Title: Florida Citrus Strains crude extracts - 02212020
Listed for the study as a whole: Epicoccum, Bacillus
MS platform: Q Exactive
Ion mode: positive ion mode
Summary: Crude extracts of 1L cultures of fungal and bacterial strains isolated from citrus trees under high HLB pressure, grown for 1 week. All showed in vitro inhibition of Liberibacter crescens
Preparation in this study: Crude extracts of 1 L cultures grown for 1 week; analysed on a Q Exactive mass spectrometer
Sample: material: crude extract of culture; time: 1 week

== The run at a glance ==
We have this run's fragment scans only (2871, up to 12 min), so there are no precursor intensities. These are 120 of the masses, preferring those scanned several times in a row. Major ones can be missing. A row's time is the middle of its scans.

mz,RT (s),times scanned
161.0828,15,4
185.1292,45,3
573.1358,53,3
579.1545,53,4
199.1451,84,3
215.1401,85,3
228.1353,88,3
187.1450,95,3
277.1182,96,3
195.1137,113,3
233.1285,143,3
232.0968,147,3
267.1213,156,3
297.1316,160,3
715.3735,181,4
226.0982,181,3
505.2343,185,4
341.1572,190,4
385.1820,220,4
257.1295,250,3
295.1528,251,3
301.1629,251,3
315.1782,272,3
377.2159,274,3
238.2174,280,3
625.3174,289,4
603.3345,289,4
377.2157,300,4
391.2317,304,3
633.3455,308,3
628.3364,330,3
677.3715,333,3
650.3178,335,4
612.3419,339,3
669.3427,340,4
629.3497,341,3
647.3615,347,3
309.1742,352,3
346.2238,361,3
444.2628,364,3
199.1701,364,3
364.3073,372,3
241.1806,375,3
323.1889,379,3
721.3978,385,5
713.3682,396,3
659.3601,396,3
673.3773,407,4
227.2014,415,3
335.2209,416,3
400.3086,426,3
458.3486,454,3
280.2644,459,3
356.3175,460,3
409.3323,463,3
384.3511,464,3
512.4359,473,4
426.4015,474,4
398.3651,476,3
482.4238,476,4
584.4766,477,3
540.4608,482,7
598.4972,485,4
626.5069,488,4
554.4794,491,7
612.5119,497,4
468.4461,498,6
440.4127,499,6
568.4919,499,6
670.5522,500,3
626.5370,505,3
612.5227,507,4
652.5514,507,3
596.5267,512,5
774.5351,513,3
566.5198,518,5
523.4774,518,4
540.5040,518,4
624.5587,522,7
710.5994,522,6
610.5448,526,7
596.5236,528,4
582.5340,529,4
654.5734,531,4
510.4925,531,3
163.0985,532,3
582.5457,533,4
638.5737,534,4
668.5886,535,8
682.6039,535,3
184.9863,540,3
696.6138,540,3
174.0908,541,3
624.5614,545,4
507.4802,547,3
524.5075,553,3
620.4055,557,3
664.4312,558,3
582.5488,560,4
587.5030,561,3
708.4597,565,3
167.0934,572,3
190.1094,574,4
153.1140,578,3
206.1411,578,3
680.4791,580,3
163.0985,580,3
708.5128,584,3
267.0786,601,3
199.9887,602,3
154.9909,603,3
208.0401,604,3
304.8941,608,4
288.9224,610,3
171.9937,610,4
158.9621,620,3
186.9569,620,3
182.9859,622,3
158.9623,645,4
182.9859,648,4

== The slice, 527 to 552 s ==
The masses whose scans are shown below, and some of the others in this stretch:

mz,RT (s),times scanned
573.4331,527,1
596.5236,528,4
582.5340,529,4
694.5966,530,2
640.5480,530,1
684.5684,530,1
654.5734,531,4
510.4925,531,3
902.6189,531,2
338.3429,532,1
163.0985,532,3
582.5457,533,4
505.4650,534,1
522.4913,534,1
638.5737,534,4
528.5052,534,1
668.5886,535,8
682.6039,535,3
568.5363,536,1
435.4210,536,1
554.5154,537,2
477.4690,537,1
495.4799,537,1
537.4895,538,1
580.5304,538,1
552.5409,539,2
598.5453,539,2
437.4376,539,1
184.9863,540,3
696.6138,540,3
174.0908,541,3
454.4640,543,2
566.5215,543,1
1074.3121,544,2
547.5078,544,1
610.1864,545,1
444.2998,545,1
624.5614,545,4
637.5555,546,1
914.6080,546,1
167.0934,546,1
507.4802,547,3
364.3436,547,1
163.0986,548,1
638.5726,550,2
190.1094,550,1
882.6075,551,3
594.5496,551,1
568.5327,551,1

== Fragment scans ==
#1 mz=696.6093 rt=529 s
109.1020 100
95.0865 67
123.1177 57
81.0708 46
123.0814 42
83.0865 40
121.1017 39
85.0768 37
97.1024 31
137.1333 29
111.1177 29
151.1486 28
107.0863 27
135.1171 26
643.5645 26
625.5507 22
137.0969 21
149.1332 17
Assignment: Candidate ion formulas, none certain: C41H82N3O3S+ 0.36. By mass alone: 123.1177 C9H15+, 123.0814 C8H11O+, 109.1020 C8H13+, 95.0865 C7H11+, 81.0708 C6H9+.

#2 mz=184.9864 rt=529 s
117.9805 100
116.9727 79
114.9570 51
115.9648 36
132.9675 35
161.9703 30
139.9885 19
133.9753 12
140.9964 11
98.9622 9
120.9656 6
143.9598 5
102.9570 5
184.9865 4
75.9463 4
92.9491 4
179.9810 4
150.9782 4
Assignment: Likely inorganic or metal-containing ion. Confidence 0.80.

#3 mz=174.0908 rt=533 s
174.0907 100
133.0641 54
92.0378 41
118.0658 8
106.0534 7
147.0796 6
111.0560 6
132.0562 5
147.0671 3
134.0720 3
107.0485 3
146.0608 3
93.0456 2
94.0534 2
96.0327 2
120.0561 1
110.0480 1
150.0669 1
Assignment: Precursor loses HCN to 147.0796. By mass alone: 147.0671 C7H7N4+, 134.0720 C7H8N3+, 132.0562 C7H6N3+, 118.0658 C8H8N+.

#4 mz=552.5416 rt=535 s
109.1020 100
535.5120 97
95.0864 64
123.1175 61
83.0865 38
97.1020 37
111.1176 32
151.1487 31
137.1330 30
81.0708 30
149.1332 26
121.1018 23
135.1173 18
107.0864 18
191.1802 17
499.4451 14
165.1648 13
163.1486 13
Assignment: By mass alone: 123.1175 C9H15+, 109.1020 C8H13+, 97.1020 C7H13+, 95.0864 C7H11+, 83.0865 C6H11+.

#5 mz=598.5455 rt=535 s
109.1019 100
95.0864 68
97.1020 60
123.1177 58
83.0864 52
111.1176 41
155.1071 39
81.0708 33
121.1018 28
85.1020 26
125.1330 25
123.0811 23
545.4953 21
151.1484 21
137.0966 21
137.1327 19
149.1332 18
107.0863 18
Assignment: By mass alone: 123.1177 C9H15+, 109.1019 C8H13+, 97.1020 C7H13+, 95.0864 C7H11+, 83.0864 C6H11+.

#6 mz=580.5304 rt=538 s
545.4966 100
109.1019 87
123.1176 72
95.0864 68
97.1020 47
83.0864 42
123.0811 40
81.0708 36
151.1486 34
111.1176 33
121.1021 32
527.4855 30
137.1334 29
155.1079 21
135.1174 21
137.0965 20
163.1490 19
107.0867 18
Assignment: Candidate ion formulas, none certain: C36H70NO4+ 0.70. Top candidate: [M+NH4]+ of C36H66O4. By mass alone: 123.1176 C9H15+, 109.1019 C8H13+, 97.1020 C7H13+, 95.0864 C7H11+, 83.0864 C6H11+.

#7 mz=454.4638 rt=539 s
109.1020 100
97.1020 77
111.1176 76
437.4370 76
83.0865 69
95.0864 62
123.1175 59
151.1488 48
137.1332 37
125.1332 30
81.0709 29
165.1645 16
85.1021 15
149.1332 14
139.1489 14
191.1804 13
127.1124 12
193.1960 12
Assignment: Assigned ions: 109.1020 C8H13+, 97.1020 C7H13+. C29H60NO2+; most likely C29H56O2 as [M+NH4]+. No structure assigned. Confidence 0.99.

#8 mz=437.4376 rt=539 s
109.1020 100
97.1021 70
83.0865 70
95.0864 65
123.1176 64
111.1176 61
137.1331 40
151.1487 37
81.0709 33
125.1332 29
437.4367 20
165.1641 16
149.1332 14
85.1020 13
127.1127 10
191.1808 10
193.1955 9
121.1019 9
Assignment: Comes out with scan 7, and the two masses fit one molecule, C29H56O2, as [M+NH4]+ there and [M+H]+ here. The ion is then C29H57O2+.

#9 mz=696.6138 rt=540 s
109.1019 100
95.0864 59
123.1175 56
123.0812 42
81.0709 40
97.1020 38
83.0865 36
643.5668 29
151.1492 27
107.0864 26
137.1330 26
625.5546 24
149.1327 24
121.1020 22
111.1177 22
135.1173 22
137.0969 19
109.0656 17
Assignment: By mass alone: 123.1175 C9H15+, 123.0812 C8H11O+, 109.1019 C8H13+, 95.0864 C7H11+, 81.0709 C6H9+.

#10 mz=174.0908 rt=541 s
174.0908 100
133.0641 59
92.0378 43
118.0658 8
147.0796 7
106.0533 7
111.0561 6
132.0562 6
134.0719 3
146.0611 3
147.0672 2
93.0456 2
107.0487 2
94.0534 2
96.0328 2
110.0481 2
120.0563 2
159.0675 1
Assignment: Precursor loses HCN to 147.0796. By mass alone: 134.0719 C7H8N3+, 132.0562 C7H6N3+, 118.0658 C8H8N+.

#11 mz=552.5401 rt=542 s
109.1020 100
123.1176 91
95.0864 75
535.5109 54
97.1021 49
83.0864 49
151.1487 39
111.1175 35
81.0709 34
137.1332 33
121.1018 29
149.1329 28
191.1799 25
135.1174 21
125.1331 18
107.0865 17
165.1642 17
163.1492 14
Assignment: Fragments: 123.1176 C9H15+, 109.1020 C8H13+. Tentative composition C35H70NO3+. Confidence 0.61.

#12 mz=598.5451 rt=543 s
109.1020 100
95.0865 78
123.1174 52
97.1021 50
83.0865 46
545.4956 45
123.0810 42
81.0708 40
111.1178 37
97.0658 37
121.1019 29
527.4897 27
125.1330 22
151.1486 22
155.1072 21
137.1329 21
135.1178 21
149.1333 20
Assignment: Candidate ion formulas, none certain: C36H72NO5+ 0.48. By mass alone: 123.1174 C9H15+, 109.1020 C8H13+, 97.1021 C7H13+, 95.0865 C7H11+, 83.0865 C6H11+.

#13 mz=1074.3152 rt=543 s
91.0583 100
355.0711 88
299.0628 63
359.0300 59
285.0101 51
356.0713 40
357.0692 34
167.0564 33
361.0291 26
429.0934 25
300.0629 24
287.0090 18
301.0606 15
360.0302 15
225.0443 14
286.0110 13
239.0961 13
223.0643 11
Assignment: Likely siloxane background ion. Confidence 0.95.

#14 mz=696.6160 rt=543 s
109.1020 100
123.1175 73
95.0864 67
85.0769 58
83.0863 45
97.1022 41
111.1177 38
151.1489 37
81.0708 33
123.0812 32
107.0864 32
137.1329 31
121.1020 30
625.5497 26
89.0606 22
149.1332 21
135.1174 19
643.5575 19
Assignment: By mass alone: 123.1175 C9H15+, 109.1020 C8H13+, 95.0864 C7H11+, 85.0769 C4H9N2+, 83.0863 C6H11+.

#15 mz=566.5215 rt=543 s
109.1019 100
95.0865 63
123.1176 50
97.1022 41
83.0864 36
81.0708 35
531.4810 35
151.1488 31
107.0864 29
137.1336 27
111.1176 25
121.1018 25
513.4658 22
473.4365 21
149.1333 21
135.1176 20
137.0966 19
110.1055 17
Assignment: By mass alone: 123.1176 C9H15+, 109.1019 C8H13+, 97.1022 C7H13+, 95.0865 C7H11+, 83.0864 C6H11+.

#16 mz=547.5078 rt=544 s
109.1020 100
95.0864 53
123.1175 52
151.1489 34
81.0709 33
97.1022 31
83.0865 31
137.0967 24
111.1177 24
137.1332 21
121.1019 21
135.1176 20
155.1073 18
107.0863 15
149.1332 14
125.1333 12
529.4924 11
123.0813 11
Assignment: Candidate ion formulas, none certain: C31H67N2O5+ 0.17. By mass alone: 151.1489 C11H19+, 123.1175 C9H15+, 109.1020 C8H13+, 95.0864 C7H11+, 81.0709 C6H9+.

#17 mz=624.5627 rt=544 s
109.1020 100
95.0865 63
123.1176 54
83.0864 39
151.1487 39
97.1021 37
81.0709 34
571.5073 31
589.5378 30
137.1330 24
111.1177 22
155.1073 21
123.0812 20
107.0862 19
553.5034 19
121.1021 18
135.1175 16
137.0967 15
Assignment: By mass alone: 151.1487 C11H19+, 123.1176 C9H15+, 109.1020 C8H13+, 95.0865 C7H11+, 83.0864 C6H11+.

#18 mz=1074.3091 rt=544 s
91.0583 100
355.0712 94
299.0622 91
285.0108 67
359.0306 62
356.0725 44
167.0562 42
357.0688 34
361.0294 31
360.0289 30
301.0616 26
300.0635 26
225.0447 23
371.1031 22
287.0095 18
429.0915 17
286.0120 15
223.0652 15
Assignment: Likely siloxane background ion. Confidence 0.95.

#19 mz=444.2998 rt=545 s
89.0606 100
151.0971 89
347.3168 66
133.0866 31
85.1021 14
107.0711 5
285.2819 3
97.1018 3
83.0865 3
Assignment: Fragments: 347.3168 C20H43O4+, 151.0971 C6H15O4+, 133.0866 C6H13O3+, 107.0711 C4H11O3+, 89.0606 C4H9O2+, 85.1021 C6H13+. [M+NH4]+ of C20H42O7S; probably 2-[2-(2-tetradecoxyethoxy)ethoxy]ethyl hydrogen sulfate, CCCCCCCCCCCCCCOCCOCCOCCOS(=O)(=O)O or a near isomer. Confidence 0.72. Class: Organic sulfuric acids and derivatives.

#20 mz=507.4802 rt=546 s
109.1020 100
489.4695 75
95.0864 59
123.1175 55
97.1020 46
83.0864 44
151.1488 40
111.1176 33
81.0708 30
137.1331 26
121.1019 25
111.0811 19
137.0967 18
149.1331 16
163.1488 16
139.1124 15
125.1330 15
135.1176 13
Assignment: Fragment formulas: 489.4695 C33H61O2+, 123.1175 C9H15+, 109.1020 C8H13+, 95.0864 C7H11+. Ion formula C33H63O3+; adduct and structure open. Confidence 0.98.

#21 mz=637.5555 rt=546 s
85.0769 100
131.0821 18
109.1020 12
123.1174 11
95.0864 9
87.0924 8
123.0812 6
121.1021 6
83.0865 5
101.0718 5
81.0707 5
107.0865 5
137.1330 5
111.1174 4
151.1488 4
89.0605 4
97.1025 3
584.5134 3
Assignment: Candidate ion formulas, none certain: C38H73N2O5+ 0.14. By mass alone: 131.0821 C5H11N2O2+, 123.1174 C9H15+, 109.1020 C8H13+, 95.0864 C7H11+, 85.0769 C4H9N2+.

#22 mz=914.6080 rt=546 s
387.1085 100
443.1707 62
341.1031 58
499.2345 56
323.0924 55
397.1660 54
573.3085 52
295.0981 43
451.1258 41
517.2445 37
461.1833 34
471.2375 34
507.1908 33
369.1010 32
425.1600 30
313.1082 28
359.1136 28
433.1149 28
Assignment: No annotation.

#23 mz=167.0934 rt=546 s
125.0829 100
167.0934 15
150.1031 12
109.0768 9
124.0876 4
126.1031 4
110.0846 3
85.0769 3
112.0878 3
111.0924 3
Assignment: C7H11N4O+; most likely C7H10N4O as [M+H]+. No structure assigned. Confidence 0.94. Class: Organonitrogen compounds.
Structure candidates for C7H10N4O [M+H]+, most likely first:
CC(=O)Nc1nc(C)nc(C)n1 (in silico): 0.06
CC(=O)Nc1nnc(C)c(C)n1 (in silico): 0.05
N-[6-(methylamino)pyrimidin-4-yl]acetamide, CNc1cc(NC(C)=O)ncn1: 0.04
something else: 0.85

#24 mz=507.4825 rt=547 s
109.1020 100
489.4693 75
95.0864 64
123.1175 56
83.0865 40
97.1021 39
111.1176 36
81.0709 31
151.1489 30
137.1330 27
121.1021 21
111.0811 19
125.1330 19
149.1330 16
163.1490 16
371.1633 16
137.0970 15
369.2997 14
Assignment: By mass alone: 123.1175 C9H15+, 109.1020 C8H13+, 97.1021 C7H13+, 95.0864 C7H11+, 83.0865 C6H11+.

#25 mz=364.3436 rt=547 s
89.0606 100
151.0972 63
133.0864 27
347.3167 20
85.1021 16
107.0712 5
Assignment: Fragment formulas: 347.3167 C20H43O4+, 151.0972 C6H15O4+, 107.0712 C4H11O3+, 85.1021 C6H13+. [M+NH4]+ of C20H42O4; a weak lead is 2-[2-(2-tetradecoxyethoxy)ethoxy]ethanol, CCCCCCCCCCCCCCOCCOCCOCCO or something close to it. Confidence 0.53. Class: Organooxygen compounds.
Structure candidates for C20H42O4 [M+NH4]+, most likely first:
2-[2-(2-tetradecoxyethoxy)ethoxy]ethanol, CCCCCCCCCCCCCCOCCOCCOCCO: 0.44
something else: 0.56

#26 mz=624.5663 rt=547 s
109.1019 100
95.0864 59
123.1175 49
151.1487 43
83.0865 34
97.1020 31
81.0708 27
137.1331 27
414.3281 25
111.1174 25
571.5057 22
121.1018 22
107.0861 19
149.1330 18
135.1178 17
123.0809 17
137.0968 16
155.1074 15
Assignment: By mass alone: 151.1487 C11H19+, 123.1175 C9H15+, 109.1019 C8H13+, 95.0864 C7H11+, 83.0865 C6H11+.

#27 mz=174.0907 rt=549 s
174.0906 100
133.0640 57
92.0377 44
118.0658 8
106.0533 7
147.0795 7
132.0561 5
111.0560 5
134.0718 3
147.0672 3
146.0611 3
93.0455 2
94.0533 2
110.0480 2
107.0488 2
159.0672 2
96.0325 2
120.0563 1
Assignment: Precursor loses HCN to 147.0795. By mass alone: 134.0718 C7H8N3+, 132.0561 C7H6N3+, 118.0658 C8H8N+.

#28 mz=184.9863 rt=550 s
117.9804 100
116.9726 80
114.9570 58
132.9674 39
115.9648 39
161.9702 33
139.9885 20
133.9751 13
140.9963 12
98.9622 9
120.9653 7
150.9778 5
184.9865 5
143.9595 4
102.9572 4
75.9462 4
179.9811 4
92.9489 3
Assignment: Likely inorganic or metal-containing ion. Confidence 0.80.

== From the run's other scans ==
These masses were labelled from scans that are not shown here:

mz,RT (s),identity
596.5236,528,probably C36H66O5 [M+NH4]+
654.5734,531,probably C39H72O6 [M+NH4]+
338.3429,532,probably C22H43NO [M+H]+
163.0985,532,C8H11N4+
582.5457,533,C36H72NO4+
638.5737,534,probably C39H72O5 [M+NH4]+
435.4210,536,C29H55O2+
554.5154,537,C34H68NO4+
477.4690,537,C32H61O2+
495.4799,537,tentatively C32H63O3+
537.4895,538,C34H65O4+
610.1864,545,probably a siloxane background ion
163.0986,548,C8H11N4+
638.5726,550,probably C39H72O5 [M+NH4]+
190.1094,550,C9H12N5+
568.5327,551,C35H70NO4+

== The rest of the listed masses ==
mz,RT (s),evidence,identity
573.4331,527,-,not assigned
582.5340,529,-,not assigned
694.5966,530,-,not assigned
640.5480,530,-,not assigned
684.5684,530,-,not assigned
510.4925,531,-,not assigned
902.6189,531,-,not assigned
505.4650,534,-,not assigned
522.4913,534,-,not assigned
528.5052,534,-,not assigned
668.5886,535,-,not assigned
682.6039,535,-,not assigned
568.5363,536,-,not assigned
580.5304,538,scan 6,not assigned
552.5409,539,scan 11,tentatively C35H70NO3+
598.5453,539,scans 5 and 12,not assigned
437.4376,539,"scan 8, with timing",probably [M+H]+ of the molecule that gives 454.4640 (C29H56O2)
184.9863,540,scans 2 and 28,probably an inorganic or metal-containing ion
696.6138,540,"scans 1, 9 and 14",not assigned
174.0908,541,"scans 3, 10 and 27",not assigned
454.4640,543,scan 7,probably C29H56O2 [M+NH4]+
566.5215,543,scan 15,not assigned
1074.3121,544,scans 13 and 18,probably a siloxane background ion
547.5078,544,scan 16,not assigned
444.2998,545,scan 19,"likely 2-[2-(2-tetradecoxyethoxy)ethoxy]ethyl hydrogen sulfate or an isomer, C20H42O7S [M+NH4]+, usually a lab contaminant"
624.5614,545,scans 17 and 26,not assigned
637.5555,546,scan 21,not assigned
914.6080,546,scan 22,not assigned
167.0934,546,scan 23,probably C7H10N4O [M+H]+
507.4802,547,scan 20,C33H63O3+
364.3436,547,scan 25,"tentatively 2-[2-(2-tetradecoxyethoxy)ethoxy]ethanol or an isomer, C20H42O4 [M+NH4]+, usually a lab contaminant"
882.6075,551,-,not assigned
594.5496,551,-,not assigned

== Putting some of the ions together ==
- At 543 s, 2 masses probably come from one molecule, C29H56O2: 454.4640 [M+NH4]+ and 437.4376 [M+H]+.